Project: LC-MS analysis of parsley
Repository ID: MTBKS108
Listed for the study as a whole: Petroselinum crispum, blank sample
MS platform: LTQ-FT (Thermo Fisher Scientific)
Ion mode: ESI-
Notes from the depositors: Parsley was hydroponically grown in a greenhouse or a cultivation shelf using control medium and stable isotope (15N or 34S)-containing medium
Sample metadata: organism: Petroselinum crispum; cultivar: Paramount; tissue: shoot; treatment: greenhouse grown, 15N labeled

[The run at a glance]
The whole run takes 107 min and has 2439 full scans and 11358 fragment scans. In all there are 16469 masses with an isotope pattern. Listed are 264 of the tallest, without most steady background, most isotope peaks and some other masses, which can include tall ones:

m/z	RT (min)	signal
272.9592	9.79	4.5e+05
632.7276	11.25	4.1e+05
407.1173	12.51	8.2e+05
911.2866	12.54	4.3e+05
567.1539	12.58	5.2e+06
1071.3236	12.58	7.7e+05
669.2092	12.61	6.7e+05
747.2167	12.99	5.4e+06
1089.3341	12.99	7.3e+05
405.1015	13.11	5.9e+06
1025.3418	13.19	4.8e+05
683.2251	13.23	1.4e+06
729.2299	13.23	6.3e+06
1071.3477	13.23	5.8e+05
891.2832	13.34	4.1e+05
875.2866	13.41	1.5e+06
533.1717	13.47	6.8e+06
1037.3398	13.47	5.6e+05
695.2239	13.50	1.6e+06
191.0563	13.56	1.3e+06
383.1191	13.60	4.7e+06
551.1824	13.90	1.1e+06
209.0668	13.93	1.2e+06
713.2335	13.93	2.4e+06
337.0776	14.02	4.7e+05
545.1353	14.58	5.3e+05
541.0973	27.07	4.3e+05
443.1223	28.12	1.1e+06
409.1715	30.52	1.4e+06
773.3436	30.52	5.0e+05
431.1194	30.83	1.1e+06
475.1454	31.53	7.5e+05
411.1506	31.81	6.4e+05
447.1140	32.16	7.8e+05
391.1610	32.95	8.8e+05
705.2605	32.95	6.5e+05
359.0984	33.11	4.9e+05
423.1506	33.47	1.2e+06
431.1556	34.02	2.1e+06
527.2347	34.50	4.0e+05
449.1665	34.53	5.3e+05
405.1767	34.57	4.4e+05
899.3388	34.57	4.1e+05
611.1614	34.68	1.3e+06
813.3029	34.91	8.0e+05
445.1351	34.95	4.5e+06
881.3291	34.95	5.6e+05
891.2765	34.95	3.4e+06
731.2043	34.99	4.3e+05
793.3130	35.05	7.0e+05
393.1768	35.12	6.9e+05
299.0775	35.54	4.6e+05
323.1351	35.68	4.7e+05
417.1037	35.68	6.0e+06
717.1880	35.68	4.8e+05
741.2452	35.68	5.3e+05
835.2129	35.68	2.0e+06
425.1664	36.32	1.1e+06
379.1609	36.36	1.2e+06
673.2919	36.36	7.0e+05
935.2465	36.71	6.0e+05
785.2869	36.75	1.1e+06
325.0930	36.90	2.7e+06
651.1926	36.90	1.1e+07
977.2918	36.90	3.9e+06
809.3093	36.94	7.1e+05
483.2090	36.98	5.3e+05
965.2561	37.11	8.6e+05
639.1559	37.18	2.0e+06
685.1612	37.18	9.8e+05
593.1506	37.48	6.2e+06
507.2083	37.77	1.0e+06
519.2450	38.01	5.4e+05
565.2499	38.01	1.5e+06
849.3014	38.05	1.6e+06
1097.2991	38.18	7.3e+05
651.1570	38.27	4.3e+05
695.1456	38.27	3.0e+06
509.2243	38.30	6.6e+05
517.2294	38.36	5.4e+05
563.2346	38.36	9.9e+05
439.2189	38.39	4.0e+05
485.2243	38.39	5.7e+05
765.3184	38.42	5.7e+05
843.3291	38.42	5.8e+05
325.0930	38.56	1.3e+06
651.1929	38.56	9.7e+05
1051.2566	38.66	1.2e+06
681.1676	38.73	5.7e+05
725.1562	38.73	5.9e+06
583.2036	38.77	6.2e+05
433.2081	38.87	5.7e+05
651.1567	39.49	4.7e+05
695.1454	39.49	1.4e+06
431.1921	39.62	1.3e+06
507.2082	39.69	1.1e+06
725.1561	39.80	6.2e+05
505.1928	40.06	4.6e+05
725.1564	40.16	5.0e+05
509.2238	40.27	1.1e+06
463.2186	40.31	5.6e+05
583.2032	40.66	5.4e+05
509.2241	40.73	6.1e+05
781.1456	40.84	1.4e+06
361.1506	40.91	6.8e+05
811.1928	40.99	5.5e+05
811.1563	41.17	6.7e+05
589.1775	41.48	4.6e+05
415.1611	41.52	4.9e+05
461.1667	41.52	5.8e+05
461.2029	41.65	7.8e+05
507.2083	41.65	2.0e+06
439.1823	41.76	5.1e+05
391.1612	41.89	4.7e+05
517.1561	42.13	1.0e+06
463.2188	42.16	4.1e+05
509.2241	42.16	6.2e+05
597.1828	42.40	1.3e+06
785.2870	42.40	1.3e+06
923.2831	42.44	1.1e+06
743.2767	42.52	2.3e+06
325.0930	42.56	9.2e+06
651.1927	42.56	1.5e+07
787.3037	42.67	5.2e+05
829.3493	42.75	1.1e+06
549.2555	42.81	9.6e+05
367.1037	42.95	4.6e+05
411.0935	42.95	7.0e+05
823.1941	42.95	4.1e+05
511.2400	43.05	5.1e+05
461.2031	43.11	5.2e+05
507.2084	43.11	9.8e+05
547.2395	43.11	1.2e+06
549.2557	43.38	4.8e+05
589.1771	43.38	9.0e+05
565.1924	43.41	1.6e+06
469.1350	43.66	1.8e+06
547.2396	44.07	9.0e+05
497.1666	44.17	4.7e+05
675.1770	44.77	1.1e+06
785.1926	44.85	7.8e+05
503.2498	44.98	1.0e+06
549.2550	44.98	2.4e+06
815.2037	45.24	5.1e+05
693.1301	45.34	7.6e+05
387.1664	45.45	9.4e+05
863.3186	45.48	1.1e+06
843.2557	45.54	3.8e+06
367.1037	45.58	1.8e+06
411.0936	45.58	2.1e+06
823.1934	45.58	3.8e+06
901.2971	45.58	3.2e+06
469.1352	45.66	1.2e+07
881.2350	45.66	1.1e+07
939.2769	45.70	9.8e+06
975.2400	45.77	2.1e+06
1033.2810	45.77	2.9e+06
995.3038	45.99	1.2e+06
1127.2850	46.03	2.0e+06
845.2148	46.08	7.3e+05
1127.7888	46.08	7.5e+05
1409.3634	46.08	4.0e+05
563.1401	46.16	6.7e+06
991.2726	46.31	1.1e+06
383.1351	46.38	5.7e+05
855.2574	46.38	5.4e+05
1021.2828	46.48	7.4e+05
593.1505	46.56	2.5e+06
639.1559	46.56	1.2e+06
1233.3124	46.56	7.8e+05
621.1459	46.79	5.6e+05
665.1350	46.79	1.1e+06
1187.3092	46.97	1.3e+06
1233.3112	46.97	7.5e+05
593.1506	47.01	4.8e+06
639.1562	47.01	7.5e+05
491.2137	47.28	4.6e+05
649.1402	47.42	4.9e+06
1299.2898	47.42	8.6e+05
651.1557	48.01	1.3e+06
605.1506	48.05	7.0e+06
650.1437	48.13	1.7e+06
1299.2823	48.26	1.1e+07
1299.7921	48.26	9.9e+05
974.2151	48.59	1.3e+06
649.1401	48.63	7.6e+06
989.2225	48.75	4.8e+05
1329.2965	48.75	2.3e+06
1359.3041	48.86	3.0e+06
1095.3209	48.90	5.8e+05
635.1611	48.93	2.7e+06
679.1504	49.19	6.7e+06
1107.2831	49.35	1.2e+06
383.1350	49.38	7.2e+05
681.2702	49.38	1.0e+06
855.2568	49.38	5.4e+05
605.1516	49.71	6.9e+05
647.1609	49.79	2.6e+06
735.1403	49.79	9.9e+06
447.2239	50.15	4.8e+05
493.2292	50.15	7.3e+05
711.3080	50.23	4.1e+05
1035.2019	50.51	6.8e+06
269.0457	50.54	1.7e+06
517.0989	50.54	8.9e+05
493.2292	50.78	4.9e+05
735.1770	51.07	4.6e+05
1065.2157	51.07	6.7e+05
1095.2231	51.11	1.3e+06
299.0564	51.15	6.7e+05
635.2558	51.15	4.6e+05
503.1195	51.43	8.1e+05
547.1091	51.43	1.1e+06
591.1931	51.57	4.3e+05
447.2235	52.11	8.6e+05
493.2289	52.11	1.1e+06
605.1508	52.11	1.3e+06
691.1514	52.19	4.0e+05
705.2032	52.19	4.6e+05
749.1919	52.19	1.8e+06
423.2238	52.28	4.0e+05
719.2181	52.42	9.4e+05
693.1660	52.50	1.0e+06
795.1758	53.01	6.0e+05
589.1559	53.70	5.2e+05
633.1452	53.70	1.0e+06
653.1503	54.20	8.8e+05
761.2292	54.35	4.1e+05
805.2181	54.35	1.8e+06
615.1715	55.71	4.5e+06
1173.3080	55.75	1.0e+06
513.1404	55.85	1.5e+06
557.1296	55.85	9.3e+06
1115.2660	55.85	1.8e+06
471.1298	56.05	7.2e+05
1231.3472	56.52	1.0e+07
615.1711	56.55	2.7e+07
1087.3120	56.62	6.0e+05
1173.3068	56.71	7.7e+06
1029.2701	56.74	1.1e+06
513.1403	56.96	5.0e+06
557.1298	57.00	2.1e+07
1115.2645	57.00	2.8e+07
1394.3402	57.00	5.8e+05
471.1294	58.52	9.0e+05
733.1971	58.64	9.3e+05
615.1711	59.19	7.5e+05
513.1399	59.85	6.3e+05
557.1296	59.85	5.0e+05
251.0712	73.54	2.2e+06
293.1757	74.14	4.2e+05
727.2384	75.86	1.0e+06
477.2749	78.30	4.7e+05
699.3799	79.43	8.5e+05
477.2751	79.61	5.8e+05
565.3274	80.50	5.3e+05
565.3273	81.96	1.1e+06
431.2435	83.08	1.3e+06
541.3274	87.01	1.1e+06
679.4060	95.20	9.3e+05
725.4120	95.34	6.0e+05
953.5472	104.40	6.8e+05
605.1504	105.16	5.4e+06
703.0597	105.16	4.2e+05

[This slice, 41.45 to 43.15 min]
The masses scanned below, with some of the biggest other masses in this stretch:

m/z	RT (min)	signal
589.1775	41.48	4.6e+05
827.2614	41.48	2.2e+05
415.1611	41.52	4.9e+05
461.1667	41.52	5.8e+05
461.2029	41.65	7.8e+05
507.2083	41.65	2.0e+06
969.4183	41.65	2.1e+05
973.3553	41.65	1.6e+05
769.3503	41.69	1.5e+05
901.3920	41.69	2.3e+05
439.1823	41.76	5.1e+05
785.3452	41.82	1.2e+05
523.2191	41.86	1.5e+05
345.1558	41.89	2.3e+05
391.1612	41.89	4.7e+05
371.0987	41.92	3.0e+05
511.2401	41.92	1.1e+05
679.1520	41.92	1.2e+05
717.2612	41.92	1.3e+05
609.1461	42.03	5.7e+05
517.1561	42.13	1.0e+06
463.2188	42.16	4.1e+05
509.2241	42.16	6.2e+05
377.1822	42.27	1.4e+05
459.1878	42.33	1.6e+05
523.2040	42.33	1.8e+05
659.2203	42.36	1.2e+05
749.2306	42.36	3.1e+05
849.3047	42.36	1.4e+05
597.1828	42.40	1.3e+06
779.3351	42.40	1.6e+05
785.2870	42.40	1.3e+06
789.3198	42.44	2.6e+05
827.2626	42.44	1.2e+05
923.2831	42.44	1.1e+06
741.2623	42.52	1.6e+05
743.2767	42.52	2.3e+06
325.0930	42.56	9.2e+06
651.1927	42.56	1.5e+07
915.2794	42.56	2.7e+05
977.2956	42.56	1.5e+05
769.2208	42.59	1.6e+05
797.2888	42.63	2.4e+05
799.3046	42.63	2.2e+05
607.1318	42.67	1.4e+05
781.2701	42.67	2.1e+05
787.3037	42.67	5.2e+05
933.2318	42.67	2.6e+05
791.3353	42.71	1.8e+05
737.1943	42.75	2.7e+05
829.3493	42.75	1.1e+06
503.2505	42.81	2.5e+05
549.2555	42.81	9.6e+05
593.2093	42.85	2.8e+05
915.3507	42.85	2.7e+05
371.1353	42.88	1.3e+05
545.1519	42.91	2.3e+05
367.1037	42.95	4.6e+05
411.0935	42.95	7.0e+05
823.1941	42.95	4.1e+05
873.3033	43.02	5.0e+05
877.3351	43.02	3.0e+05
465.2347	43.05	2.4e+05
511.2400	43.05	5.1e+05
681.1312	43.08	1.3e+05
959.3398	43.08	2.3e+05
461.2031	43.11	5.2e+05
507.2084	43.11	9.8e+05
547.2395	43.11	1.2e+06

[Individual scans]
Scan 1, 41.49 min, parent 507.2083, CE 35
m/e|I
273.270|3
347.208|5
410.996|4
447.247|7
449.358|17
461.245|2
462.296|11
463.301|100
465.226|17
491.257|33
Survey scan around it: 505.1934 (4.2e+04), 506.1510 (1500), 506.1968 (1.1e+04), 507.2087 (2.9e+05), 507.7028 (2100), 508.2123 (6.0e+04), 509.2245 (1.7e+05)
Best ion formula, uncertain: C22H35O13-. A better scan would help confirm this. Much of the strong signal is not assigned to this ion.

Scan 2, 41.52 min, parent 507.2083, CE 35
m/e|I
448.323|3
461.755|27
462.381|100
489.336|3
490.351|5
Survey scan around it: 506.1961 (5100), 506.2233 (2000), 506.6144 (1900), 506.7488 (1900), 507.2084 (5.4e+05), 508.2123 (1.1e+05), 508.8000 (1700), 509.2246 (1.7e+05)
Best ion formula, uncertain: C22H35O13-. A better scan would help confirm this. Much of the strong signal is not assigned to this ion.

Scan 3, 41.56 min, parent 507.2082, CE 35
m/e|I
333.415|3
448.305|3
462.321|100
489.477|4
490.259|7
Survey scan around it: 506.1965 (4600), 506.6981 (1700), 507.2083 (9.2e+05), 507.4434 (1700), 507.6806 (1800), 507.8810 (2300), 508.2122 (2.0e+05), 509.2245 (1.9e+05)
Best ion formula, uncertain: C22H35O13-. A better scan would help confirm this. Much of the strong signal is not assigned to this ion.

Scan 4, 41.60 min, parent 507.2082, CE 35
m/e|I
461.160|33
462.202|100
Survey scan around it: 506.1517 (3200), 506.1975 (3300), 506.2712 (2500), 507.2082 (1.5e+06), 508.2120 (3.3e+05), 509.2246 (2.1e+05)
Best ion formula, uncertain: C22H35O13-. A better scan would help confirm this. Much of the strong signal is not assigned to this ion.

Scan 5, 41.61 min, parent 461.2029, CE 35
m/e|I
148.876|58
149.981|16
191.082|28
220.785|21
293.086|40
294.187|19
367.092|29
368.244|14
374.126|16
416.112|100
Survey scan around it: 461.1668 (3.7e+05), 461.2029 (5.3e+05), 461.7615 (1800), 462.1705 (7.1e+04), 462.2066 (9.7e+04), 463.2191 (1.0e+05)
Best ion formula, uncertain: C21H33O11-. Another ion of the same compound would help confirm this. Much of the strong signal is not assigned to this ion.

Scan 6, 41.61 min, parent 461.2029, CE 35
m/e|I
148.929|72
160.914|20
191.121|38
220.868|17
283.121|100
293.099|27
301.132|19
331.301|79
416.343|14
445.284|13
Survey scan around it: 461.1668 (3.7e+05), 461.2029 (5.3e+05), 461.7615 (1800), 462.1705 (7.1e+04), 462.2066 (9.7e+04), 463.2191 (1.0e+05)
Best ion formula, uncertain: C21H33O11-. Another ion of the same compound would help confirm this. Much of the strong signal is not assigned to this ion.

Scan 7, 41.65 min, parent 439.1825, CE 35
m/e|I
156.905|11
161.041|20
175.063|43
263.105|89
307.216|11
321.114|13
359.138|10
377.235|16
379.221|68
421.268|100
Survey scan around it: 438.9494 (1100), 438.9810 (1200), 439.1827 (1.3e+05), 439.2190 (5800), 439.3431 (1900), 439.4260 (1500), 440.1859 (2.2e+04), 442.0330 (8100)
Best ion formula, uncertain: C18H31O12-. A better scan would help confirm this. Much of the strong signal is not assigned to this ion.

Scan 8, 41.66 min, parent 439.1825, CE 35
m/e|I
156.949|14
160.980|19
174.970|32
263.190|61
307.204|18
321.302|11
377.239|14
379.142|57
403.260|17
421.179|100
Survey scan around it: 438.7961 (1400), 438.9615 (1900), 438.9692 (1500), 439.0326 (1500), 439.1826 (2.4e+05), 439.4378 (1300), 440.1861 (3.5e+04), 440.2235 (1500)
Best ion formula, uncertain: C18H31O12-. A better scan would help confirm this. Much of the strong signal is not assigned to this ion.

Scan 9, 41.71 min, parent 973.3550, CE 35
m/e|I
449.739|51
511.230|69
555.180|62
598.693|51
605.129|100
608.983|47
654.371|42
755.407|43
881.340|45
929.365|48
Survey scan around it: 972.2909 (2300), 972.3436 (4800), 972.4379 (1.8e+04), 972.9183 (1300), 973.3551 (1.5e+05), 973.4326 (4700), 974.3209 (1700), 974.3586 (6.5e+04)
Neutral losses: CO2 to 929.365.

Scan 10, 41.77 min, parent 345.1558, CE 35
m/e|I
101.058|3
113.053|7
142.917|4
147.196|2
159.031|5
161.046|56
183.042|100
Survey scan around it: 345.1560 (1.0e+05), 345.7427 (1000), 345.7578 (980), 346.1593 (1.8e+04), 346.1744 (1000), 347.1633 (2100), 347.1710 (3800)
Tentative formulas, best first: C17H21N4O4- 0.10.

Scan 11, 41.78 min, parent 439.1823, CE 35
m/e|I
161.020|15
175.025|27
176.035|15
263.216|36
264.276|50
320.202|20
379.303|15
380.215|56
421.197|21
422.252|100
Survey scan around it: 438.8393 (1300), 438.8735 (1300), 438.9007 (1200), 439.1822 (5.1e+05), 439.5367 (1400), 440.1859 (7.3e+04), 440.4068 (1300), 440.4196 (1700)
Best ion formula, uncertain: C18H31O12-. Much of the strong signal is not assigned to this ion.

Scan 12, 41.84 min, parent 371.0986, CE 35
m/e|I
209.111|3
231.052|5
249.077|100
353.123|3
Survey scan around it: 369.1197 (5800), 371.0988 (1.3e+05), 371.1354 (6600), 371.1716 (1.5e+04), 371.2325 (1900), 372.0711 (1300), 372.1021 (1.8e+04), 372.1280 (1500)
Best ion formula, uncertain: C16H19O10-. Another ion of the same compound would help confirm this.

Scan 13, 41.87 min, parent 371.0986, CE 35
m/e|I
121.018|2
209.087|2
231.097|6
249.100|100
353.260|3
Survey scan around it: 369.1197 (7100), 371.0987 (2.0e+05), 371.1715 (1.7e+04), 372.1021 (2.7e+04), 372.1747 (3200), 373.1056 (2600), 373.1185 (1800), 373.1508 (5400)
Best ion formula, uncertain: C16H19O10-. Another ion of the same compound would help confirm this.

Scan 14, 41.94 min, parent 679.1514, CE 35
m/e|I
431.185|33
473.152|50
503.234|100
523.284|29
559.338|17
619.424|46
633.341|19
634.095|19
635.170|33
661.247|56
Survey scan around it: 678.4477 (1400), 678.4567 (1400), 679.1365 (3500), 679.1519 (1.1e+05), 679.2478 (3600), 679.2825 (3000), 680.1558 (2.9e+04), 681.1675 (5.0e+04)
Best ion formula, uncertain: C30H31O18-. Much of the strong signal is not assigned to this ion.

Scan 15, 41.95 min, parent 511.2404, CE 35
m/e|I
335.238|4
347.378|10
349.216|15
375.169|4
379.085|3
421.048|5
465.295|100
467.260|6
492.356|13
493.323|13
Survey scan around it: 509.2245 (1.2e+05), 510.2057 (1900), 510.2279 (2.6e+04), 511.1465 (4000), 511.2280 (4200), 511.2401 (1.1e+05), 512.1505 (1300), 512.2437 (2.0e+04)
Best ion formula, uncertain: C22H39O13-. A better scan would help confirm this. Much of the strong signal is not assigned to this ion.

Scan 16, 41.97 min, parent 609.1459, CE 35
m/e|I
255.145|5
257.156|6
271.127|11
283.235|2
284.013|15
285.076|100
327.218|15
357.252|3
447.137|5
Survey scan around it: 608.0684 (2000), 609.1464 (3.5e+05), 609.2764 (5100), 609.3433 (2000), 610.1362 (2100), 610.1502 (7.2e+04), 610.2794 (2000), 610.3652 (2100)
Best ion formula, uncertain: C27H29O16-.

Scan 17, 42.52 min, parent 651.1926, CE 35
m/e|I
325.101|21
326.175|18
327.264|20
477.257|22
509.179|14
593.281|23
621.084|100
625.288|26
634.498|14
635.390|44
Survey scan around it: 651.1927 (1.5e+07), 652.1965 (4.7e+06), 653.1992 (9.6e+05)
Best ion formula, uncertain: C30H35O16-. Much of the strong signal is not assigned to this ion.

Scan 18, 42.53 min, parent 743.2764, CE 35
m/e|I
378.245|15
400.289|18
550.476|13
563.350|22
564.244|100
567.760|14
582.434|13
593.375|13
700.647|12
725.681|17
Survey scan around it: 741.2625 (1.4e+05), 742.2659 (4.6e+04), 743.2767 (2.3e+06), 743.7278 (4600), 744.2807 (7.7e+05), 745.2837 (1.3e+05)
Best ion formula, uncertain: C34H47O18-. Much of the strong signal is not assigned to this ion.

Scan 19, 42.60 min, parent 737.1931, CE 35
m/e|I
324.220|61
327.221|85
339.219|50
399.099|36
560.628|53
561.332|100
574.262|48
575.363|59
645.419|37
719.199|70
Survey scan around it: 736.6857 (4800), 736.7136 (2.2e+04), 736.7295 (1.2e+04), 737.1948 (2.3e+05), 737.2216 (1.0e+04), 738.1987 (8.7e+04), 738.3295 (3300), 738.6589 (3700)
Best ion formula, uncertain: C33H37O19-. Much of the strong signal is not assigned to this ion.

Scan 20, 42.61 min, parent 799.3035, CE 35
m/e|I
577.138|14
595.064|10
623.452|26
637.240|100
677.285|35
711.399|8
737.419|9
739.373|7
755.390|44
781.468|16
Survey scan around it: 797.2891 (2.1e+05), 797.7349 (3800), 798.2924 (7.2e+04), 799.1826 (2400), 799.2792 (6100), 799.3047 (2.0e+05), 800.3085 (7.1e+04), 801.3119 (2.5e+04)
Best ion formula, uncertain: C37H51O19-.

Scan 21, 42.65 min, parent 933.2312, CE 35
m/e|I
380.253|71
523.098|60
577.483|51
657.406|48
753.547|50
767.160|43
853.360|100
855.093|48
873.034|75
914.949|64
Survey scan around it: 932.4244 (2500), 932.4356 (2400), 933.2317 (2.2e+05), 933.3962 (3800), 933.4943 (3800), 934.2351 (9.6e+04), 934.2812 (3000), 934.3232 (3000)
Best ion formula, uncertain: C42H45O24-. Much of the strong signal is not assigned to this ion.

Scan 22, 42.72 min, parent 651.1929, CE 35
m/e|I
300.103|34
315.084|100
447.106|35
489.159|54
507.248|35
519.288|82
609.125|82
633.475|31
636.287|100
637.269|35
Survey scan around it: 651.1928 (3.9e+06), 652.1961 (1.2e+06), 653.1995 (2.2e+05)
Best ion formula, uncertain: C30H35O16-. A better scan would help confirm this. Much of the strong signal is not assigned to this ion.

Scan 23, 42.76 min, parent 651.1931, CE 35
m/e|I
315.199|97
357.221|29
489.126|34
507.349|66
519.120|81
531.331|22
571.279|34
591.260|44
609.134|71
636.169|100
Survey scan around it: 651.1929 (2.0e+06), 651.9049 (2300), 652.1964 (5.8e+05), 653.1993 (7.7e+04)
Best ion formula, uncertain: C30H35O16-. A better scan would help confirm this. Much of the strong signal is not assigned to this ion.

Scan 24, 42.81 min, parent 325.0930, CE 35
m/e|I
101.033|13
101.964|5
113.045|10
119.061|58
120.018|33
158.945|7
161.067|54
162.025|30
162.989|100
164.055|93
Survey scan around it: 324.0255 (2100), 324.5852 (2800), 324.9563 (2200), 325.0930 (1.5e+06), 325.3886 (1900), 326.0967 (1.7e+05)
Best ion formula, uncertain: C15H17O8-. Another ion of the same compound would help confirm this.

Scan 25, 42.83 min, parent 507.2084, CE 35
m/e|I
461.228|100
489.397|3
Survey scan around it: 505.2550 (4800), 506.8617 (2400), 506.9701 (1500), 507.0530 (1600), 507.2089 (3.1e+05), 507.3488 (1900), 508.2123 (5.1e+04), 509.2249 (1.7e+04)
Best ion formula, uncertain: C22H35O13-. A better scan would help confirm this. Much of the strong signal is not assigned to this ion.

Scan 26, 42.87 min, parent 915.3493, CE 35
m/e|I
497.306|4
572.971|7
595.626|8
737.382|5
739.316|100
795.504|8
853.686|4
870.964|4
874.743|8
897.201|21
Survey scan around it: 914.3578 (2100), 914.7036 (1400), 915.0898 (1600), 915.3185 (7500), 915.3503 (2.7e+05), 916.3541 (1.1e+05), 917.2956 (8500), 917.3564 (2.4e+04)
Neutral losses: C6H8O6 to 739.316. Best ion formula, uncertain: C42H59O22-.

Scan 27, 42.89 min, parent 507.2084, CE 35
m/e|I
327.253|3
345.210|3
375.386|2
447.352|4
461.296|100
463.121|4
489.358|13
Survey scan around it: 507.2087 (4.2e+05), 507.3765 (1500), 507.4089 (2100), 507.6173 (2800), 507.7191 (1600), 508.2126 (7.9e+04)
Best ion formula, uncertain: C22H35O13-. A better scan would help confirm this. Much of the strong signal is not assigned to this ion.

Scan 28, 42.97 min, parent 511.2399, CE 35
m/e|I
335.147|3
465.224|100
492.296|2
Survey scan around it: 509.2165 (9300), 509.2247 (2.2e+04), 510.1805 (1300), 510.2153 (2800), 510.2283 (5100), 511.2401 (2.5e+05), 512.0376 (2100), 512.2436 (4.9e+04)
Ion formula C22H39O13-; adduct and structure open. A better scan would help confirm this. Much of the strong signal is not assigned to this ion.

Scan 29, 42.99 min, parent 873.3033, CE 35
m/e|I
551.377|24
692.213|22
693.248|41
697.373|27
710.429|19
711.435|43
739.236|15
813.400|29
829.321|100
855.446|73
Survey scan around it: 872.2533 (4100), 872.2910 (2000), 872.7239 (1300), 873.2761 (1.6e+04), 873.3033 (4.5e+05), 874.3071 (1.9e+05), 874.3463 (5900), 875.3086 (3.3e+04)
Best ion formula, uncertain: C39H53O22-. A better scan would help confirm this. Much of the strong signal is not assigned to this ion.

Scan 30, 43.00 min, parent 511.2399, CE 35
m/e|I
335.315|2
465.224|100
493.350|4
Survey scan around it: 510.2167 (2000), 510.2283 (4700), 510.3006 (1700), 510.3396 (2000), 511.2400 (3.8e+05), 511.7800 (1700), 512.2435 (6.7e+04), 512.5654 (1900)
Ion formula C22H39O13-; adduct and structure open. A better scan would help confirm this. Much of the strong signal is not assigned to this ion.

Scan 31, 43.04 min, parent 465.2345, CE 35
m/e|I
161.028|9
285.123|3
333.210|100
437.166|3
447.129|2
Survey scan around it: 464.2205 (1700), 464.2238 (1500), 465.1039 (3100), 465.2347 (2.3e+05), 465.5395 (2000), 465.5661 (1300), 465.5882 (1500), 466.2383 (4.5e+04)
Appears at about the same time as scan 28, and together they fit one molecule, C21H38O11, as [M+HCOO]- there and [M-H]- here. The ion is then C21H37O11-.

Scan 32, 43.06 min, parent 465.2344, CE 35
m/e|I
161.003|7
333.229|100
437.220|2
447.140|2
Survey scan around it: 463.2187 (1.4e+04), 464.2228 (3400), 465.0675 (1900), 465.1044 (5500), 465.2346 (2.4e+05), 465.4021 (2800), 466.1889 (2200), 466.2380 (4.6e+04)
Appears at about the same time as scan 28, and the two masses fit one molecule, C21H38O11, as [M+HCOO]- there and [M-H]- here. So this ion is probably C21H37O11-.

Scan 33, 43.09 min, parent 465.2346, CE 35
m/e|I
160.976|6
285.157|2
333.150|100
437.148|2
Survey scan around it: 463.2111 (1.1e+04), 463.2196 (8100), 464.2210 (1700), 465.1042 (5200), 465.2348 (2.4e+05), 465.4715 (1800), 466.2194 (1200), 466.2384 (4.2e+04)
Appears at about the same time as scan 28, and together they fit one molecule, C21H38O11, as [M+HCOO]- there and [M-H]- here. So this ion is probably C21H37O11-.

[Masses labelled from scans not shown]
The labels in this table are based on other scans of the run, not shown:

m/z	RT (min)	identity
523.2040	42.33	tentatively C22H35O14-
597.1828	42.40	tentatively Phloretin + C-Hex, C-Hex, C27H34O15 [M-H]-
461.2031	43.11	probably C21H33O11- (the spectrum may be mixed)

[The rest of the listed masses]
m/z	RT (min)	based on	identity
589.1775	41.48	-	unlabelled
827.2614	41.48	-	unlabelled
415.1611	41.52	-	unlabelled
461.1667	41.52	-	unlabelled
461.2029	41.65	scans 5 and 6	tentatively C21H33O11- (the spectrum may be mixed)
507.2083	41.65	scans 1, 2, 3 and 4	tentatively C22H35O13- (the spectrum may be mixed)
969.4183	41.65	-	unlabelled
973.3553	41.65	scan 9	unlabelled
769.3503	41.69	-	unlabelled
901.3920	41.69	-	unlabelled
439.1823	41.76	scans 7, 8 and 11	tentatively C18H31O12- (the spectrum may be mixed)
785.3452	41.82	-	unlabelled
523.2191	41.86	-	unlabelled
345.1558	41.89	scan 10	unlabelled
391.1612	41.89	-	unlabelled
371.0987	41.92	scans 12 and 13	tentatively C16H19O10-
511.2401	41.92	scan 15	tentatively C22H39O13- (the spectrum may be mixed)
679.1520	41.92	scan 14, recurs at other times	tentatively C30H31O18- (the spectrum may be mixed) (perhaps background, or a peak's tail)
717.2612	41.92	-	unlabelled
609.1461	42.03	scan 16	tentatively C27H29O16-
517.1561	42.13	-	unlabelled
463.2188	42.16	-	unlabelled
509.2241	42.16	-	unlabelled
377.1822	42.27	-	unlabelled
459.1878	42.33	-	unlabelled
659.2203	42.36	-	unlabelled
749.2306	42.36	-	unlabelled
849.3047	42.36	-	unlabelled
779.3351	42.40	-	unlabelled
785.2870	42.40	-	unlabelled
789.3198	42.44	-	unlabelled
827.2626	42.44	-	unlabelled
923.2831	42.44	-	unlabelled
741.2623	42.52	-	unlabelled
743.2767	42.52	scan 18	tentatively C34H47O18- (the spectrum may be mixed)
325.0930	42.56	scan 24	tentatively C15H17O8-
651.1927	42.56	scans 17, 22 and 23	tentatively C30H35O16- (the spectrum may be mixed)
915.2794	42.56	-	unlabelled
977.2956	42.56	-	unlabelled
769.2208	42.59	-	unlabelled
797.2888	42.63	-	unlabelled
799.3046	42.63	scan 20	tentatively C37H51O19-
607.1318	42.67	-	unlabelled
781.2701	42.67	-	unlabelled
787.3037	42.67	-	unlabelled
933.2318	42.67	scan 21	tentatively C42H45O24- (the spectrum may be mixed)
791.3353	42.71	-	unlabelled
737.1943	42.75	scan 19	tentatively C33H37O19- (the spectrum may be mixed)
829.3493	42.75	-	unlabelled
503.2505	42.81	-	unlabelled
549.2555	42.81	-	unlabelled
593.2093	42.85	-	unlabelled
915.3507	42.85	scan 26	tentatively C42H59O22-
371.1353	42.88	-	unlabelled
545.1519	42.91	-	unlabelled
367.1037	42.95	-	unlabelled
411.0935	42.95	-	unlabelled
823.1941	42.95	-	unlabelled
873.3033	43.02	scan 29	tentatively C39H53O22- (the spectrum may be mixed)
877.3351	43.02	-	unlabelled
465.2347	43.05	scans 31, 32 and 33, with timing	probably [M-H]- of the molecule that gives 511.2400 (C21H38O11)
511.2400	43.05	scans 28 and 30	probably C22H39O13- (the spectrum may be mixed), which with 465.2347 and 547.2395 fits [M+HCOO]- of C21H38O11
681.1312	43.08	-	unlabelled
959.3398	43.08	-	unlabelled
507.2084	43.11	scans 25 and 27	tentatively C22H35O13- (the spectrum may be mixed)
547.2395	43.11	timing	probably [M-H+CH3COONa]- of the molecule that gives 511.2400 (C21H38O11)

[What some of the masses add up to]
- At 43.05 min, 3 masses probably come from one molecule, C21H38O11: 511.2400 [M+HCOO]-, 465.2347 [M-H]- and 547.2395 [M-H+CH3COONa]-.